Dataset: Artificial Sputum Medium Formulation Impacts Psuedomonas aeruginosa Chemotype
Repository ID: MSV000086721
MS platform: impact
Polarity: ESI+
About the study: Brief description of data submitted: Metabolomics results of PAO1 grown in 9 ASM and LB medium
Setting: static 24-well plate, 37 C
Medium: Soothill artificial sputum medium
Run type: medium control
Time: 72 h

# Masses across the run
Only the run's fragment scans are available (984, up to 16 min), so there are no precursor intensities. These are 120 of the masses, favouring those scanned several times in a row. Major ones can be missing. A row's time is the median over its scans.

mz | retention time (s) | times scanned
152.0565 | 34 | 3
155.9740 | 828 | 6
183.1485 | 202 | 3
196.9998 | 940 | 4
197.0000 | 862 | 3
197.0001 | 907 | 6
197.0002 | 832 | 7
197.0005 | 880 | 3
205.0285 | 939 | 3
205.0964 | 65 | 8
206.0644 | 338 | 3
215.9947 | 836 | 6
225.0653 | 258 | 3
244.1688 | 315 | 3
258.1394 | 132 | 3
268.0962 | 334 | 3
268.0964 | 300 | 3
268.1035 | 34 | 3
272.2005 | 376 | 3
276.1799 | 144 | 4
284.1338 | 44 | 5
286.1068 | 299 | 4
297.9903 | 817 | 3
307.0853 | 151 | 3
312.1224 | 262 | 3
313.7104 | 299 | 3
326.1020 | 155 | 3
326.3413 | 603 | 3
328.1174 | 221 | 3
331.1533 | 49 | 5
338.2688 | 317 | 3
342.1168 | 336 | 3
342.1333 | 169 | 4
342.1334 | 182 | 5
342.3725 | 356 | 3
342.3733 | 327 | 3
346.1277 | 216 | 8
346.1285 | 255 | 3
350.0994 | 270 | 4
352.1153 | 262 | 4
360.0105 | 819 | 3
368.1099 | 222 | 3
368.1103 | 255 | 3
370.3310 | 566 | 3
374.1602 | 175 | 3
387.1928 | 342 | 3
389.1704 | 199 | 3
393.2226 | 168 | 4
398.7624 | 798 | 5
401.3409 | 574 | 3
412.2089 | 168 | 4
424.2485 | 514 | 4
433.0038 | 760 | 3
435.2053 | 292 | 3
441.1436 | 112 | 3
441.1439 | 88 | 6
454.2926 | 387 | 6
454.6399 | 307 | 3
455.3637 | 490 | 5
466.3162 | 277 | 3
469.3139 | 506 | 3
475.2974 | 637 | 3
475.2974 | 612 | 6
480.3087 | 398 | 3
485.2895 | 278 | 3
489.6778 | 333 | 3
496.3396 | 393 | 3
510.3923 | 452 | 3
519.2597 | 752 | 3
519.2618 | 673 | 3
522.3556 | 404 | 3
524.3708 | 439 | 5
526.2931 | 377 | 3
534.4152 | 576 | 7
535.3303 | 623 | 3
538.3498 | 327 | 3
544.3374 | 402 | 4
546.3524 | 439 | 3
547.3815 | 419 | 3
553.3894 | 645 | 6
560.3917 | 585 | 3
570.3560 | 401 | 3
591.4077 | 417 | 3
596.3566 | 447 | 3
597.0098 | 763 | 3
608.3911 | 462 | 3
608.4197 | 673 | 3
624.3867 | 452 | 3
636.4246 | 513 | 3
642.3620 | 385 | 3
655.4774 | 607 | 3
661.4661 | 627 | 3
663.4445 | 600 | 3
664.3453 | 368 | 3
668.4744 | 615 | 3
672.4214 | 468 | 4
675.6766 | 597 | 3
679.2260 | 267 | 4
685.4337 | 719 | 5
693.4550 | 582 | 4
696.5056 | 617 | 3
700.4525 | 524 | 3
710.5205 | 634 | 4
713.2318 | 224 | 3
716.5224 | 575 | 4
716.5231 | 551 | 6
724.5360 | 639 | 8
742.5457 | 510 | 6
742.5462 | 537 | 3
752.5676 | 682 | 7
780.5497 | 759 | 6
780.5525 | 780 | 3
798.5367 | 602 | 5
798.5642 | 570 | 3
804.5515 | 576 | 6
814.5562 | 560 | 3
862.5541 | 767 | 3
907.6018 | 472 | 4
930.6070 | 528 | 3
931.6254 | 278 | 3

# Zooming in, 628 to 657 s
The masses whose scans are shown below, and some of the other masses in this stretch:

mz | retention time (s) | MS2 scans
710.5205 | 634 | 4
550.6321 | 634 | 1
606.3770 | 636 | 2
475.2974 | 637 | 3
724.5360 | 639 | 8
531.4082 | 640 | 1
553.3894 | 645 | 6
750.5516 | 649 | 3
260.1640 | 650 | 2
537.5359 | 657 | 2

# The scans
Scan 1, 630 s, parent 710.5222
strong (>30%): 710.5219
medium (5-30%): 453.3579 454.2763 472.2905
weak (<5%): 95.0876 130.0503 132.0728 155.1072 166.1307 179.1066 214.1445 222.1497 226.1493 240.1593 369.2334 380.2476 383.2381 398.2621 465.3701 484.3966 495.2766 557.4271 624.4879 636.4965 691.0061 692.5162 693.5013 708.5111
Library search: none. No confident formula. Small ions: 155.1072 C9H15O2+, 130.0503 C5H8NO3+.

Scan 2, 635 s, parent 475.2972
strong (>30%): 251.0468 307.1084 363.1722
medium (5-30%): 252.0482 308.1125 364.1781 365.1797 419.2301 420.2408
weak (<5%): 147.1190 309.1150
C28H44O4P+; most likely C28H43O4P as [M+H]+. No structure assigned.
Fragment ions:
251.0468 C12H12O4P+
307.1084 C16H20O4P+
363.1722 C20H28O4P+

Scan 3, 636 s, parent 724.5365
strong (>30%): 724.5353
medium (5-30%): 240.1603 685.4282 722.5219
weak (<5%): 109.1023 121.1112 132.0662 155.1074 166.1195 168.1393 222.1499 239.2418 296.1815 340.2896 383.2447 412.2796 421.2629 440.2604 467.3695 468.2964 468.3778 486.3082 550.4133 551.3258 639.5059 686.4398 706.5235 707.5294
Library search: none. No confident formula. Small ions: 168.1393 C10H18NO+, 155.1074 C9H15O2+, 132.0662 C5H10NO3+.

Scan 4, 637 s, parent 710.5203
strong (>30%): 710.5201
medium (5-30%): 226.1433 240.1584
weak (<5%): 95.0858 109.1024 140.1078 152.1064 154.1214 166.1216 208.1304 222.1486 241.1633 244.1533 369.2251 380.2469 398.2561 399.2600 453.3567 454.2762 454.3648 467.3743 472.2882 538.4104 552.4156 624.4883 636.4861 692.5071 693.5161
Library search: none. No confident formula. Small ions: 140.1078 C8H14NO+, 95.0858 C7H11+.

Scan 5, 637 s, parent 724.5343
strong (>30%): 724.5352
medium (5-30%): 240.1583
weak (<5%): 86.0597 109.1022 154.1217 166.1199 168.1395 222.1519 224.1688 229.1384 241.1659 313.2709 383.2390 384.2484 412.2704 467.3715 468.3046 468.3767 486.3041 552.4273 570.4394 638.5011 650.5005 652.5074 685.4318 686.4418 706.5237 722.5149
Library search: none. No confident formula. Precursor loses H2O to 706.5237. Small ions: 86.0597 C4H8NO+.

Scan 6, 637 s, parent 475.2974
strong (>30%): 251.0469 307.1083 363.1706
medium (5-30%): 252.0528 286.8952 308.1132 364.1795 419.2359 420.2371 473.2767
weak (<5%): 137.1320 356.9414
C28H44O4P+; most likely C28H43O4P as [M+H]+. No structure assigned. Class: Organic phosphoric acids and derivatives.
Fragment ions:
137.1320 C10H17+
251.0469 C12H12O4P+
307.1083 C16H20O4P+
363.1706 C20H28O4P+
364.1795 C20H29O4P+•
419.2359 C24H36O4P+ (loss of C4H8)

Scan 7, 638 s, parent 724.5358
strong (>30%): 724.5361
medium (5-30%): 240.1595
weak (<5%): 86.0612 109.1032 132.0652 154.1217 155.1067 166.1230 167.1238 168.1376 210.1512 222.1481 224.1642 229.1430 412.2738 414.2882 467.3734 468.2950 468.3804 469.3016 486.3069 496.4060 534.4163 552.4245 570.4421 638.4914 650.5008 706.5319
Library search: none. No confident formula. Small ions: 166.1230 C10H16NO+, 132.0652 C5H10NO3+.

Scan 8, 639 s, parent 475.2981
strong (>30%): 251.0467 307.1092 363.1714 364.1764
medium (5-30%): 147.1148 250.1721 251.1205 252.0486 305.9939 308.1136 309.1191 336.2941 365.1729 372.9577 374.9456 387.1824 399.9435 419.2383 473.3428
C28H44O4P+; most likely C28H43O4P as [M+H]+. No structure assigned.
Fragment ions:
251.0467 C12H12O4P+
307.1092 C16H20O4P+
363.1714 C20H28O4P+

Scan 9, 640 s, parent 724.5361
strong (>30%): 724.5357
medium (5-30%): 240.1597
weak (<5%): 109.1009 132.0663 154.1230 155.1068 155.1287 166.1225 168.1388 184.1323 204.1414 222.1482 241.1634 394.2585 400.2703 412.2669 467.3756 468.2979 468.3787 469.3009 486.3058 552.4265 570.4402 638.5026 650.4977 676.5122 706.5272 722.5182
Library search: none. Formula candidates: C41H74NO9+, score 0.89. Top candidate: [M+H]+ of C41H73NO9. Assuming C41H74NO9+: assigned product ions: 706.5272 C41H72NO8+, 676.5122 C40H70NO7+, 650.4977 C38H68NO7+, 638.5026 C37H68NO7+, 552.4265 C32H58NO6+, 486.3058 C25H44NO8+, 468.2979 C25H42NO7+, 467.3756 C28H51O5+, 400.2703 C21H38NO6+, 394.2585 C22H36NO5+, 240.1597 C13H22NO3+, 222.1482 C13H20NO2+, 184.1323 C10H18NO2+, 168.1388 C10H18NO+, 166.1225 C10H16NO+, 155.1068 C9H15O2+, 154.1230 C9H16NO+, 132.0663 C5H10NO3+, 109.1009 C8H13+. Precursor loses H2O to 706.5272.

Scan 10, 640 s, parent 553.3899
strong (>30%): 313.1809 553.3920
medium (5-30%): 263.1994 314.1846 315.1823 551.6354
Ion formula probably C30H58NaO5S+.
Candidates for C30H58O5S [M+Na]+, with the chance of each:
Didodecyl 3,3'-sulphinylbispropionate, CCCCCCCCCCCCOC(=O)CC[S+]([O-])CCC(=O)OCCCCCCCCCCCC 0.37
not listed 0.63
Fragment ions:
313.1809 C15H30NaO3S+
553.3920 C30H58NaO5S+ precursor

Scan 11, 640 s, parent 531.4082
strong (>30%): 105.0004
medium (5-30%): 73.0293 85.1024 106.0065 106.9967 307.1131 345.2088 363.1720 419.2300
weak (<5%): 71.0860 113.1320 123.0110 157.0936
C30H59O5S+; most likely C30H58O5S as [M+H]+. No structure assigned.
Fragment ions:
71.0860 C5H11+
73.0293 C3H5O2+
105.0004 C3H5O2S+
106.9967 C2H3O5+
113.1320 C8H17+
123.0110 C3H7O3S+
345.2088 C18H33O4S+

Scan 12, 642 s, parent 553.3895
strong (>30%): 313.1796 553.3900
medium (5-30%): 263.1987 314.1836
Appears at about the same time as scan 11, and together they fit one molecule, C30H58O5S, as [M+H]+ there and [M+Na]+ here. That would make the ion C30H58NaO5S+.
Candidates for C30H58O5S [M+Na]+, with the chance of each:
Didodecyl 3,3'-sulphinylbispropionate, CCCCCCCCCCCCOC(=O)CC[S+]([O-])CCC(=O)OCCCCCCCCCCCC 0.37
not listed 0.63
Fragment ions:
263.1987 C15H28NaO2+
313.1796 C15H30NaO3S+
553.3900 C30H58NaO5S+ precursor

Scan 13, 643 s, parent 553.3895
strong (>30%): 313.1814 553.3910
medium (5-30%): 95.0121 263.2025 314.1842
Elutes with scan 11, and together they fit one molecule, C30H58O5S, as [M+H]+ there and [M+Na]+ here. The ion is then C30H58NaO5S+.
Candidates for C30H58O5S [M+Na]+, with the chance of each:
Didodecyl 3,3'-sulphinylbispropionate, CCCCCCCCCCCCOC(=O)CC[S+]([O-])CCC(=O)OCCCCCCCCCCCC 0.37
not listed 0.63
Fragment ions:
95.0121 C5H3O2+
263.2025 C14H31O2S+
553.3910 C30H58NaO5S+ precursor

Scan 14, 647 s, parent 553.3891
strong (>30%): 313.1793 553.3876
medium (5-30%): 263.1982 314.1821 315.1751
Comes out with scan 11, and together they fit one molecule, C30H58O5S, as [M+H]+ there and [M+Na]+ here. That would make the ion C30H58NaO5S+.
Candidates for C30H58O5S [M+Na]+, with the chance of each:
Didodecyl 3,3'-sulphinylbispropionate, CCCCCCCCCCCCOC(=O)CC[S+]([O-])CCC(=O)OCCCCCCCCCCCC 0.37
not listed 0.63
Fragment ions:
263.1982 C15H28NaO2+
313.1793 C15H30NaO3S+
553.3876 C30H58NaO5S+ precursor

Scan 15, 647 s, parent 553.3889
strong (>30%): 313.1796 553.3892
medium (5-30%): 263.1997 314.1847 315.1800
Comes out with scan 11, and the two masses fit one molecule, C30H58O5S, as [M+H]+ there and [M+Na]+ here. That would make the ion C30H58NaO5S+.
Candidates for C30H58O5S [M+Na]+, with the chance of each:
Didodecyl 3,3'-sulphinylbispropionate, CCCCCCCCCCCCOC(=O)CC[S+]([O-])CCC(=O)OCCCCCCCCCCCC 0.37
not listed 0.63
Fragment ions:
313.1796 C15H30NaO3S+
553.3892 C30H58NaO5S+ precursor

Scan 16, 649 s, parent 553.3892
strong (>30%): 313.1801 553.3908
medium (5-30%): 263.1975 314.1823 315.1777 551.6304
Elutes with scan 11, and together they fit one molecule, C30H58O5S, as [M+H]+ there and [M+Na]+ here. That would make the ion C30H58NaO5S+.
Candidates for C30H58O5S [M+Na]+, with the chance of each:
Didodecyl 3,3'-sulphinylbispropionate, CCCCCCCCCCCCOC(=O)CC[S+]([O-])CCC(=O)OCCCCCCCCCCCC 0.37
not listed 0.63
Fragment ions:
263.1975 C15H28NaO2+
313.1801 C15H30NaO3S+
553.3908 C30H58NaO5S+ precursor

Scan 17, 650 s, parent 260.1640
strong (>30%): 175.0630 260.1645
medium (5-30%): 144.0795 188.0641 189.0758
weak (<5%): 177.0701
Tentatively 2-heptyl-3-hydroxy-4(1H)-Quinolone, CCCCCCCc1nc2ccccc2c(O)c1O (C16H21NO2, [M+H]+).
Candidates for C16H21NO2 [M+H]+, with the chance of each:
2-heptyl-3-hydroxy-4(1H)-Quinolone, CCCCCCCc1nc2ccccc2c(O)c1O 0.65
not listed 0.35
Fragment ions:
175.0630 C10H9NO2+•
260.1645 C16H22NO2+ precursor

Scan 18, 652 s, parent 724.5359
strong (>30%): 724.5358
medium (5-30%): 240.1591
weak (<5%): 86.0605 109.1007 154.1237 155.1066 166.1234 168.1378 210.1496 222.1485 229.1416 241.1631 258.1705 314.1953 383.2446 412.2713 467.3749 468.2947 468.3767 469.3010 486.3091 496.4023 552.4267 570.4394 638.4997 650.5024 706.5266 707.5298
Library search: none. Formula candidates: C41H74NO9+, score 0.90. Top candidate: [M+H]+ of C41H73NO9. Assuming C41H74NO9+: fragments: 706.5266 C41H72NO8+, 650.5024 C38H68NO7+, 638.4997 C37H68NO7+, 570.4394 C32H60NO7+, 552.4267 C32H58NO6+, 496.4023 C29H54NO5+, 486.3091 C25H44NO8+, 468.2947 C25H42NO7+, 467.3749 C28H51O5+, 412.2713 C22H38NO6+, 383.2446 C21H35O6+, 314.1953 C16H28NO5+, 258.1705 C13H24NO4+, 240.1591 C13H22NO3+, 222.1485 C13H20NO2+, 210.1496 C12H20NO2+, 168.1378 C10H18NO+, 166.1234 C10H16NO+, 155.1066 C9H15O2+, 109.1007 C8H13+, 86.0605 C4H8NO+. Precursor loses H2O to 706.5266.

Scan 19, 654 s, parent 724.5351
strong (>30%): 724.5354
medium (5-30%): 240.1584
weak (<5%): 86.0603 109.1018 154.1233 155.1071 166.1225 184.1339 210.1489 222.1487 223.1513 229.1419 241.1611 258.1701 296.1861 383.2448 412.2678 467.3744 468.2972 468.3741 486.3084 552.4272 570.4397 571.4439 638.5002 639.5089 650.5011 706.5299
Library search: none. No confident formula. Small ions: 155.1071 C9H15O2+, 154.1233 C9H16NO+, 109.1018 C8H13+, 86.0603 C4H8NO+.

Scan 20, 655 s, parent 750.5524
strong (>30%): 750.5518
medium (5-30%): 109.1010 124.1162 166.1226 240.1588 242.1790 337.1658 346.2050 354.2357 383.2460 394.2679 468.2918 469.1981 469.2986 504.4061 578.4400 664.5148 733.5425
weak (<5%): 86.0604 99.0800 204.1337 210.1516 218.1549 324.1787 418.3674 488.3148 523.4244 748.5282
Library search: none. No confident formula. Small ions: 109.1010 C8H13+, 86.0604 C4H8NO+.

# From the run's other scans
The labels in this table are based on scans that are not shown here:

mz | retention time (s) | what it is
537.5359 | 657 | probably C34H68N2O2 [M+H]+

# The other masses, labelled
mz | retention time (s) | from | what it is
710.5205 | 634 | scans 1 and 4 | no label
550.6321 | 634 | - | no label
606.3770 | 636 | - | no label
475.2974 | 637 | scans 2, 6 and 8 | probably C28H43O4P [M+H]+
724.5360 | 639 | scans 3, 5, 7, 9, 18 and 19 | no label
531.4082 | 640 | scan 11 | probably C30H58O5S [M+H]+
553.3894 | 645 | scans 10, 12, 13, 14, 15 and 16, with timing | probably [M+Na]+ of the molecule that gives 531.4082 (C30H58O5S)
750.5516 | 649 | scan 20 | no label
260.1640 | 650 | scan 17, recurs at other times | tentatively 2-heptyl-3-hydroxy-4(1H)-Quinolone, C16H21NO2 [M+H]+ (perhaps background, or a peak's tail)

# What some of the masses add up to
- At 640 s, 2 masses probably come from one molecule, C30H58O5S: 531.4082 [M+H]+ and 553.3894 [M+Na]+.